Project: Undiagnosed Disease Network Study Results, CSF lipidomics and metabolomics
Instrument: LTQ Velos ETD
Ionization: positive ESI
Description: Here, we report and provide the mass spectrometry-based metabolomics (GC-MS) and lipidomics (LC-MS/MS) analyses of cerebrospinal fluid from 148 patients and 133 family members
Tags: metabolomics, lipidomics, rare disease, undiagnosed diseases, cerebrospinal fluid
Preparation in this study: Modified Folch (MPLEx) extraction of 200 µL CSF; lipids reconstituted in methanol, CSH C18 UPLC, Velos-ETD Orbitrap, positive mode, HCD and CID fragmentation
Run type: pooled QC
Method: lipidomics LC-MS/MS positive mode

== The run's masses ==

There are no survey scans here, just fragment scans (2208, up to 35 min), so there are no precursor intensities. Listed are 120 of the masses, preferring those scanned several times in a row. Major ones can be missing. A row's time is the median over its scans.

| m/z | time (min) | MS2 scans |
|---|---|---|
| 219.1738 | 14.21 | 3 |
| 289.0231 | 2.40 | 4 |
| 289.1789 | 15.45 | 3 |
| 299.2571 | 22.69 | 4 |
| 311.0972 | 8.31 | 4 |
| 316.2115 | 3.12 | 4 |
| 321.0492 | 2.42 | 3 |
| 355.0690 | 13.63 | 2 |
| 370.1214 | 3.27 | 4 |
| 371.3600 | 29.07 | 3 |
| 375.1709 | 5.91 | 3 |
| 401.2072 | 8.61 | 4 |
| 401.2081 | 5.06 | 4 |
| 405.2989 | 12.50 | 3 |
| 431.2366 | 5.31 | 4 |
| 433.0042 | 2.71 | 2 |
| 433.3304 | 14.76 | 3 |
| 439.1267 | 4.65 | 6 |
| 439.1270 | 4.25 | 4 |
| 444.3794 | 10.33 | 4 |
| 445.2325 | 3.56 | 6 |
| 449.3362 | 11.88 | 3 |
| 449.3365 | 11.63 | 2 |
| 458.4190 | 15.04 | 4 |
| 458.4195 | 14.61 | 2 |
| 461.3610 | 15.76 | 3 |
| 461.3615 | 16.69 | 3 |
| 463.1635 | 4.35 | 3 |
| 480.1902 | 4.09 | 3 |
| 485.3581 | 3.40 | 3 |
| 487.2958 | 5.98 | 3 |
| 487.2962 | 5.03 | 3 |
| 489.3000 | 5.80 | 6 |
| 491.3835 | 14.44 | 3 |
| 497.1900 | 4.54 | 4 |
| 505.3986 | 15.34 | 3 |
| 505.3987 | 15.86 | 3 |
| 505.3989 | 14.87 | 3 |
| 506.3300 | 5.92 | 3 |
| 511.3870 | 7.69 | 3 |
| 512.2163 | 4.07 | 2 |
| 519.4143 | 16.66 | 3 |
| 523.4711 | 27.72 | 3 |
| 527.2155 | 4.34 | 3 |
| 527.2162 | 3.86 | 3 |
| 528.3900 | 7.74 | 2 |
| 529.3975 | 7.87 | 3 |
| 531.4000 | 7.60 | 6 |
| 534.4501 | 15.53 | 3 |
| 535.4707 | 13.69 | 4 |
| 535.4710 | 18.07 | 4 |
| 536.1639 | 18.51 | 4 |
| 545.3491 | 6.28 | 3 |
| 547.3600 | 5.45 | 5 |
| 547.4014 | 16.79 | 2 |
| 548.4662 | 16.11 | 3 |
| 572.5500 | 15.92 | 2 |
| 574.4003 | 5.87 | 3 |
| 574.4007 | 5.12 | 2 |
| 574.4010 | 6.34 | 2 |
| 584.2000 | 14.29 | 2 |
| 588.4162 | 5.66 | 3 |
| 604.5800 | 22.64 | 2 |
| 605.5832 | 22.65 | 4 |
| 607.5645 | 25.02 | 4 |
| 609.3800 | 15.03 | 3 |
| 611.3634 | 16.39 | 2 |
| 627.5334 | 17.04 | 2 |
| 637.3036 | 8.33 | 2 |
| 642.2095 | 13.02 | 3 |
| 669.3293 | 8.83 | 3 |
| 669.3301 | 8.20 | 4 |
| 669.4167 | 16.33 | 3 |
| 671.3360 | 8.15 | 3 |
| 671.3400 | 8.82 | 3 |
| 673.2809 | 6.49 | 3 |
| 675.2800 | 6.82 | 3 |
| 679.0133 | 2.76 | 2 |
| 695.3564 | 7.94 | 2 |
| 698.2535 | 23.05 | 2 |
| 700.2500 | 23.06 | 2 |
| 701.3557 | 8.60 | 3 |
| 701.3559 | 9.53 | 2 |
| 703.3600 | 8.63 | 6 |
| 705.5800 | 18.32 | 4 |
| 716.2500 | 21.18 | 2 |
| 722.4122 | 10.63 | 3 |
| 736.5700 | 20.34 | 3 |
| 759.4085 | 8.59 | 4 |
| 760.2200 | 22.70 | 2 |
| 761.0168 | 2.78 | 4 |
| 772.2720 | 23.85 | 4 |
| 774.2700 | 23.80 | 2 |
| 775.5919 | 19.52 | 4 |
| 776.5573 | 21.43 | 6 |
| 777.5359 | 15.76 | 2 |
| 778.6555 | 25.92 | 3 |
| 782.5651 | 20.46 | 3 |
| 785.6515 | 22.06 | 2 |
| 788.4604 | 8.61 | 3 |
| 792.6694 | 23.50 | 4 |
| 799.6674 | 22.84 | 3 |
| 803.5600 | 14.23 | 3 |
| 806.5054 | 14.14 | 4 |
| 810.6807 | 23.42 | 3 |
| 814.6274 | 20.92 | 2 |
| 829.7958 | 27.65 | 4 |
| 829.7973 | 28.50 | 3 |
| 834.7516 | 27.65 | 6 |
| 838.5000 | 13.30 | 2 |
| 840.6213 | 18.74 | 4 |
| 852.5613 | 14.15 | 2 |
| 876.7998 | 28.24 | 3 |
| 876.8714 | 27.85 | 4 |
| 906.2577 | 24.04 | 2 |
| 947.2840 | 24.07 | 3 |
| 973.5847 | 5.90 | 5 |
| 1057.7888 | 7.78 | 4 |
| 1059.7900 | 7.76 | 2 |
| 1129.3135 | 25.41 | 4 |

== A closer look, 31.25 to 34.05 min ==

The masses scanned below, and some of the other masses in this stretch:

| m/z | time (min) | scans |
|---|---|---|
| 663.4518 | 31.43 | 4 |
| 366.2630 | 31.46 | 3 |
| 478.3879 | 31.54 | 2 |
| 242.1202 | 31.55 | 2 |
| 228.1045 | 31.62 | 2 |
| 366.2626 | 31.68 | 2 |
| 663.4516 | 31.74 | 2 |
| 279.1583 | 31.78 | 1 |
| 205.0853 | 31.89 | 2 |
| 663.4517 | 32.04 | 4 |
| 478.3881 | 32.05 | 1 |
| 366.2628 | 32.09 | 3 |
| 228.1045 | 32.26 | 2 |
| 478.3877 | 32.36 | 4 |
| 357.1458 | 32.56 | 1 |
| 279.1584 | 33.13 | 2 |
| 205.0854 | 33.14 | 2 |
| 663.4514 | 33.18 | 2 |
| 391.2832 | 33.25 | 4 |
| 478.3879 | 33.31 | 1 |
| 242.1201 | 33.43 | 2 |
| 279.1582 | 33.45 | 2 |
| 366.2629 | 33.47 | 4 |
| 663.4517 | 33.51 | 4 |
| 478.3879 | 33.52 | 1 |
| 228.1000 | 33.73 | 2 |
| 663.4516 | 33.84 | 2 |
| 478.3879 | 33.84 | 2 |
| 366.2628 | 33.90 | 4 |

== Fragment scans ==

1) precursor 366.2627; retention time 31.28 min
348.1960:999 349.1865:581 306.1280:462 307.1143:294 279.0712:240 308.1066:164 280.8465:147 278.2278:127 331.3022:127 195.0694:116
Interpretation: Best ion formula, uncertain: C21H36NO4+. A better scan would help confirm this. Some main peaks are unassigned, so the spectrum may be mixed.

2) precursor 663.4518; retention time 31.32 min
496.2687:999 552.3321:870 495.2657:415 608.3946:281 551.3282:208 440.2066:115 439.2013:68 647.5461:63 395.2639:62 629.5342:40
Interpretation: The ion is C42H64O4P+.

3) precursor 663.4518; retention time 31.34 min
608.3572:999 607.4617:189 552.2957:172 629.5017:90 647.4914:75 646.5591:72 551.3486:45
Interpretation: The ion is C42H64O4P+. A better scan would help confirm this. Some main peaks are unassigned, so the spectrum may be mixed.

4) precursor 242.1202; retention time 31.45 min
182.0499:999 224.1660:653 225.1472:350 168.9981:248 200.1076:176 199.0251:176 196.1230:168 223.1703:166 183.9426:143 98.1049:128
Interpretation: Best ion formula, uncertain: C12H20NO2S+. A better scan would help confirm this. Some main peaks are unassigned, so the spectrum may be mixed.

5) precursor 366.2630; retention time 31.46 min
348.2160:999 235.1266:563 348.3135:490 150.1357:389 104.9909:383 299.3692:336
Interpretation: Best ion formula, uncertain: C21H36NO4+. A better scan would help confirm this.

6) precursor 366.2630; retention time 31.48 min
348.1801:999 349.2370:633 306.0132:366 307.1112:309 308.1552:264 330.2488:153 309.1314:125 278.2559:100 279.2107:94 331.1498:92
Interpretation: Best ion formula, uncertain: C21H36NO4+. Some main peaks are unassigned, so the spectrum may be mixed.

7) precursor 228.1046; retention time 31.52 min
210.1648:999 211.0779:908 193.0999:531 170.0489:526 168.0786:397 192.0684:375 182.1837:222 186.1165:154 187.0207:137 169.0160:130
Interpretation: Mass differences fit NH3 to 211.0779.

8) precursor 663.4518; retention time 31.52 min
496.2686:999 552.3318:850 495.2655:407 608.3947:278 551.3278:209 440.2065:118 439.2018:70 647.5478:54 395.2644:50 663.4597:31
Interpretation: The ion is C42H64O4P+.

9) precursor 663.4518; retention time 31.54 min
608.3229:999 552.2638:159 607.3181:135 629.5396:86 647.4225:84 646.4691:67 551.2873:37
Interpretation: The ion is C42H64O4P+. A better scan would help confirm this. Some main peaks are unassigned, so the spectrum may be mixed.

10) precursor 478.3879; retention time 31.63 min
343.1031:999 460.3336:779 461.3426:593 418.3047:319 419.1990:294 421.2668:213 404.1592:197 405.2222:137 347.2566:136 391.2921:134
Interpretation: Best ion formula, uncertain: C29H52NO4+. Some main peaks are unassigned, so the spectrum may be mixed.

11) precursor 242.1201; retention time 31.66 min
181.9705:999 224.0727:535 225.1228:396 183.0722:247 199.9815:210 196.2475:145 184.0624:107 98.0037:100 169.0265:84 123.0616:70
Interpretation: Best ion formula, uncertain: C12H20NO2S+. A better scan would help confirm this. Some main peaks are unassigned, so the spectrum may be mixed.

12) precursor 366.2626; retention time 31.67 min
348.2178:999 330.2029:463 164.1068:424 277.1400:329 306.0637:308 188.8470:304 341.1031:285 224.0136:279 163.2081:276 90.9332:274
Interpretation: Best ion formula, uncertain: C21H36NO4+.

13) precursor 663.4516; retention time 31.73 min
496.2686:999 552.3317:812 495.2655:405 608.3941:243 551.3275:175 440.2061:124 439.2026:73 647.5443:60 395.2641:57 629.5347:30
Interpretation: The ion is C42H64O4P+.

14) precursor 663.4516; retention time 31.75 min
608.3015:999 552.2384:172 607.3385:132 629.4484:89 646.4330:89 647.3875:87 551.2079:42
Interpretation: The ion is C42H64O4P+. A better scan would help confirm this. Some main peaks are unassigned, so the spectrum may be mixed.

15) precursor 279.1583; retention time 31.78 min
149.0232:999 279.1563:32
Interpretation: Ion C16H23O4+, likely [M+H]+ of C16H22O4; structure open. Class: Benzene and substituted derivatives.
Possible structures for C16H22O4 [M+H]+ (probability):
- Dibutyl phthalate, CCCCOC(=O)c1ccccc1C(=O)OCCCC: 27%
- Octyl hydrogen phthalate, CCCCCCCCOC(=O)c1ccccc1C(=O)O: 7%
- Diisobutyl phthalate, CC(C)COC(=O)c1ccccc1C(=O)OCC(C)C: 6%
- other: 60%
Peak formulas, by exact mass:
- 149.0232 = C8H5O3+
- 279.1563 = C16H23O4+ precursor

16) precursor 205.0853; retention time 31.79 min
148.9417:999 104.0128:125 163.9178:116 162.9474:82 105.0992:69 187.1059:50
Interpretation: Best ion formula, uncertain: C12H13O3+. A better scan would help confirm this. Some main peaks are unassigned, so the spectrum may be mixed.

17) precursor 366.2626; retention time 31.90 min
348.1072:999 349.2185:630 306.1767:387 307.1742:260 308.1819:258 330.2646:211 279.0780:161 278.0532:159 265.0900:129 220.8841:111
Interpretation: Best ion formula, uncertain: C21H36NO4+. Some main peaks are unassigned, so the spectrum may be mixed.

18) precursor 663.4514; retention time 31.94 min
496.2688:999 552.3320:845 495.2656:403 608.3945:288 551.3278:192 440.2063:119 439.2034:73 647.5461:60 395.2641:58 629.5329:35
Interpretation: The ion is C42H64O4P+.

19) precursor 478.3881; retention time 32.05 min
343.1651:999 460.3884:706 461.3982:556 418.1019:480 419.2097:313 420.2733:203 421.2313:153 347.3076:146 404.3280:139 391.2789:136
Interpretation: Best ion formula, uncertain: C29H52NO4+. A better scan would help confirm this. Some main peaks are unassigned, so the spectrum may be mixed.

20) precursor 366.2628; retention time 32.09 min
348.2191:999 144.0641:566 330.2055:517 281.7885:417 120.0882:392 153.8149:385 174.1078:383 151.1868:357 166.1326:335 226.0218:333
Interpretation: Best ion formula, uncertain: C21H36NO4+. A better scan would help confirm this.

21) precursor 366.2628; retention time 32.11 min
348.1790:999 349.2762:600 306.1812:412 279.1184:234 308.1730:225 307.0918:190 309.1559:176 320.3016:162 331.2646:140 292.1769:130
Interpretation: Best ion formula, uncertain: C21H36NO4+. Some main peaks are unassigned, so the spectrum may be mixed.

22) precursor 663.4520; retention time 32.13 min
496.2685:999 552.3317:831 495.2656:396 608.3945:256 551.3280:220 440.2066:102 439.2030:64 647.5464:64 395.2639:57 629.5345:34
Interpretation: The ion is C42H64O4P+.

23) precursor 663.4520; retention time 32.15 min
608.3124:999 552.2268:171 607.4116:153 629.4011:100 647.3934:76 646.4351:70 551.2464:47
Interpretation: The ion is C42H64O4P+. A better scan would help confirm this. Some main peaks are unassigned, so the spectrum may be mixed.

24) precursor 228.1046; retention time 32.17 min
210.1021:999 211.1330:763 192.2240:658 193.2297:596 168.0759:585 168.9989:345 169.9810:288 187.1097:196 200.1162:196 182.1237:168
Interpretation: Unknown.

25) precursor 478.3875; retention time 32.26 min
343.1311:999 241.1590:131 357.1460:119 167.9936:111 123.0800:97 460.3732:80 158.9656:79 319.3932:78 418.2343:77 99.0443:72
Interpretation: Best ion formula, uncertain: C29H52NO4+. A better scan would help confirm this.

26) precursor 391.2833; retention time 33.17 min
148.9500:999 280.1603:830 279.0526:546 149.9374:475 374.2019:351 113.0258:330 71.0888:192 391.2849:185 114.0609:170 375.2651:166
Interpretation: Best ion formula, uncertain: C24H39O4+. A better scan would help confirm this. Some main peaks are unassigned, so the spectrum may be mixed.

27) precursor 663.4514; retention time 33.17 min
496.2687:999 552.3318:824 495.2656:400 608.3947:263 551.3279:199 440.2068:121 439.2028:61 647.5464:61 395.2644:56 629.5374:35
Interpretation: The ion is C42H64O4P+.

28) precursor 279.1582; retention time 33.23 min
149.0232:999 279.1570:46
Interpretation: Ion C16H23O4+, likely [M+H]+ of C16H22O4; structure open. Class: Benzene and substituted derivatives.
Possible structures for C16H22O4 [M+H]+ (probability):
- Dibutyl phthalate, CCCCOC(=O)c1ccccc1C(=O)OCCCC: 27%
- Octyl hydrogen phthalate, CCCCCCCCOC(=O)c1ccccc1C(=O)O: 8%
- Diisobutyl phthalate, CC(C)COC(=O)c1ccccc1C(=O)OCC(C)C: 7%
- other: 58%
Peak formulas, by exact mass:
- 149.0232 = C8H5O3+
- 279.1570 = C16H23O4+ precursor

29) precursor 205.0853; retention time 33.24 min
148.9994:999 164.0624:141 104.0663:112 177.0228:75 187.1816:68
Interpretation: Best ion formula, uncertain: C12H13O3+. A better scan would help confirm this. Some main peaks are unassigned, so the spectrum may be mixed.

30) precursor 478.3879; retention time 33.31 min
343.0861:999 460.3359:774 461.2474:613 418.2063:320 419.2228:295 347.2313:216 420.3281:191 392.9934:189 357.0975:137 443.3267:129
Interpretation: Best ion formula, uncertain: C29H52NO4+. Some main peaks are unassigned, so the spectrum may be mixed.

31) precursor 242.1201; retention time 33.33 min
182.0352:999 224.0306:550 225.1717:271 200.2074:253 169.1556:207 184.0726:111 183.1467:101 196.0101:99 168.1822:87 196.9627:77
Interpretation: Best ion formula, uncertain: C12H20NO2S+. A better scan would help confirm this. Some main peaks are unassigned, so the spectrum may be mixed.

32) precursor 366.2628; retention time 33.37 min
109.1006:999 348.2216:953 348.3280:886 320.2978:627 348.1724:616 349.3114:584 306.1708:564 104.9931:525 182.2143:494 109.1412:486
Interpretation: Best ion formula, uncertain: C21H36NO4+.

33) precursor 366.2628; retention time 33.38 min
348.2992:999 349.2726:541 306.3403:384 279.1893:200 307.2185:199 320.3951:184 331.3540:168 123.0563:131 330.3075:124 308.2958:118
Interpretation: Best ion formula, uncertain: C21H36NO4+. Some main peaks are unassigned, so the spectrum may be mixed.

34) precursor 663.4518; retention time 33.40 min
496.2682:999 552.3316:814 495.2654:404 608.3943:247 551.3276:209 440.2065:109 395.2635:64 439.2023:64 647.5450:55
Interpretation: The ion is C42H64O4P+.

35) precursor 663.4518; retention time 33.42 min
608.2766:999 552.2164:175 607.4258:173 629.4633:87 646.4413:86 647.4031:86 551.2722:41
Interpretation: The ion is C42H64O4P+. A better scan would help confirm this. Some main peaks are unassigned, so the spectrum may be mixed.

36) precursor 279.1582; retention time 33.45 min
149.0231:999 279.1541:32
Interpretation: Ion C16H23O4+, likely [M+H]+ of C16H22O4; structure open. Class: Benzene and substituted derivatives. A better scan would help confirm this.
Possible structures for C16H22O4 [M+H]+ (probability):
- Dibutyl phthalate, CCCCOC(=O)c1ccccc1C(=O)OCCCC: 31%
- Diisobutyl phthalate, CC(C)COC(=O)c1ccccc1C(=O)OCC(C)C: 5%
- Octyl hydrogen phthalate, CCCCCCCCOC(=O)c1ccccc1C(=O)O: 4%
- other: 60%
Peak formulas, by exact mass:
- 149.0231 = C8H5O3+

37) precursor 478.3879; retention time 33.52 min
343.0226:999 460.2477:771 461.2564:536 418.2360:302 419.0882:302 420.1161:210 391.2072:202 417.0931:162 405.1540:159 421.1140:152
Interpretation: Best ion formula, uncertain: C29H52NO4+. A better scan would help confirm this. Some main peaks are unassigned, so the spectrum may be mixed.

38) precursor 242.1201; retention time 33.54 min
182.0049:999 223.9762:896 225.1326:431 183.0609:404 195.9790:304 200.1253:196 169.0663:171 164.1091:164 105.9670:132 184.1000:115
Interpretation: Best ion formula, uncertain: C12H20NO2S+. A better scan would help confirm this. Some main peaks are unassigned, so the spectrum may be mixed.

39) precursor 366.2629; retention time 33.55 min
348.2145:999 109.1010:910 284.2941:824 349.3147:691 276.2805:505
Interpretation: Best ion formula, uncertain: C21H36NO4+.

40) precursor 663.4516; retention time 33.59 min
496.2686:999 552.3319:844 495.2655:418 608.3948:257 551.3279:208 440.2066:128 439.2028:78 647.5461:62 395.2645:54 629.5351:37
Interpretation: The ion is C42H64O4P+.

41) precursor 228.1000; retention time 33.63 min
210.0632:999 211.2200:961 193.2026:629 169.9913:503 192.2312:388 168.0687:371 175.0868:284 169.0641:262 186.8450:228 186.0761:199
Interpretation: Unassigned.

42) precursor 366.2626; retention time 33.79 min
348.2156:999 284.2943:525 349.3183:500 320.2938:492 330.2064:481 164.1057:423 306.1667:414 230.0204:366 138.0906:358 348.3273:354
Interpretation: Best ion formula, uncertain: C21H36NO4+. A better scan would help confirm this.

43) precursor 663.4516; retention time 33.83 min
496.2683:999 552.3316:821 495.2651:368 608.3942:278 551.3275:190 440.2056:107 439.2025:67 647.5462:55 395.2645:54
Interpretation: The ion is C42H64O4P+.

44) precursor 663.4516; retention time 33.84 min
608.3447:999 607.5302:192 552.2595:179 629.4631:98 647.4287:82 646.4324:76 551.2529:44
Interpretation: The ion is C42H64O4P+. A better scan would help confirm this. Some main peaks are unassigned, so the spectrum may be mixed.

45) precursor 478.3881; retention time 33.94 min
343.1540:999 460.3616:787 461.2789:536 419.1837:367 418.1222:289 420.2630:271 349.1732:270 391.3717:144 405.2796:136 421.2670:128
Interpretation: Best ion formula, uncertain: C29H52NO4+. A better scan would help confirm this. Some main peaks are unassigned, so the spectrum may be mixed.

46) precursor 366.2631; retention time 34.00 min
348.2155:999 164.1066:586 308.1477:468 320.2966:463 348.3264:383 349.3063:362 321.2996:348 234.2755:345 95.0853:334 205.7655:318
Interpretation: Best ion formula, uncertain: C21H36NO4+.

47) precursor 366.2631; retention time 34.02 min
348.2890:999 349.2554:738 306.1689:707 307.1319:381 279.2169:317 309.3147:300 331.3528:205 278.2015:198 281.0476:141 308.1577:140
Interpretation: Best ion formula, uncertain: C21H36NO4+. Some main peaks are unassigned, so the spectrum may be mixed.

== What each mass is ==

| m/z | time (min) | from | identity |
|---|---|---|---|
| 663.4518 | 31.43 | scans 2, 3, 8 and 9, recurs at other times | probably C42H64O4P+ (perhaps background, or a peak's tail) |
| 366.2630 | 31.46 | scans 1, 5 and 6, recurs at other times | tentatively C21H36NO4+ (the spectrum may be mixed) (perhaps background, or a peak's tail) |
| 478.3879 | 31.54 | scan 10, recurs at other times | tentatively C29H52NO4+ (the spectrum may be mixed) (perhaps background, or a peak's tail) |
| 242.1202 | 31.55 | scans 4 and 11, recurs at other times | tentatively C12H20NO2S+ (the spectrum may be mixed) (perhaps background, or a peak's tail) |
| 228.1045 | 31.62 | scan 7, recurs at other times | unlabelled (perhaps background, or a peak's tail) |
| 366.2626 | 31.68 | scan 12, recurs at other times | tentatively C21H36NO4+ (perhaps background, or a peak's tail) |
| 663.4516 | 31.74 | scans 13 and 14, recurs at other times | probably C42H64O4P+ (perhaps background, or a peak's tail) |
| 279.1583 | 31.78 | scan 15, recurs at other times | probably C16H22O4 [M+H]+ (perhaps background, or a peak's tail) |
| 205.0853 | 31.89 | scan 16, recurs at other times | tentatively C12H13O3+ (the spectrum may be mixed) (perhaps background, or a peak's tail) |
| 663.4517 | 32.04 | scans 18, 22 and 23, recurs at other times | probably C42H64O4P+ (perhaps background, or a peak's tail) |
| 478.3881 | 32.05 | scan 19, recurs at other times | tentatively C29H52NO4+ (the spectrum may be mixed) (perhaps background, or a peak's tail) |
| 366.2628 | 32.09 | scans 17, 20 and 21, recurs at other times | tentatively C21H36NO4+ (the spectrum may be mixed) (perhaps background, or a peak's tail) |
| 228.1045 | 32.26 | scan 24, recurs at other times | unlabelled (perhaps background, or a peak's tail) |
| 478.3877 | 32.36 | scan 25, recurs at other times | tentatively C29H52NO4+ (perhaps background, or a peak's tail) |
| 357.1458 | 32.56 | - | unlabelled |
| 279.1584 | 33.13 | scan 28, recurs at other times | probably C16H22O4 [M+H]+ (perhaps background, or a peak's tail) |
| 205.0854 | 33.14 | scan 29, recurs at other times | tentatively C12H13O3+ (the spectrum may be mixed) (perhaps background, or a peak's tail) |
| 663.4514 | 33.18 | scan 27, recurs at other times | probably C42H64O4P+ (perhaps background, or a peak's tail) |
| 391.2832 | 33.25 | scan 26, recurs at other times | tentatively C24H39O4+ (the spectrum may be mixed) (perhaps background, or a peak's tail) |
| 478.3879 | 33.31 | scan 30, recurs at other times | tentatively C29H52NO4+ (the spectrum may be mixed) (perhaps background, or a peak's tail) |
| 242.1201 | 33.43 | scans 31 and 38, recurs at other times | tentatively C12H20NO2S+ (the spectrum may be mixed) (perhaps background, or a peak's tail) |
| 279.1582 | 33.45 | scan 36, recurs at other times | probably C16H22O4 [M+H]+ (perhaps background, or a peak's tail) |
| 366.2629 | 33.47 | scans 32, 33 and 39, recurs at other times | tentatively C21H36NO4+ (perhaps background, or a peak's tail) |
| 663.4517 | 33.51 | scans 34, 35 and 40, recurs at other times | probably C42H64O4P+ (perhaps background, or a peak's tail) |
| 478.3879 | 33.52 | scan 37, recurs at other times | tentatively C29H52NO4+ (the spectrum may be mixed) (perhaps background, or a peak's tail) |
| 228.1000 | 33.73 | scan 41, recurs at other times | unlabelled (perhaps background, or a peak's tail) |
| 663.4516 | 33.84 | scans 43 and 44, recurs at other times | probably C42H64O4P+ (perhaps background, or a peak's tail) |
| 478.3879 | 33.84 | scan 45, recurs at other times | tentatively C29H52NO4+ (the spectrum may be mixed) (perhaps background, or a peak's tail) |
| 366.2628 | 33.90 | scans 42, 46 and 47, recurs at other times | tentatively C21H36NO4+ (perhaps background, or a peak's tail) |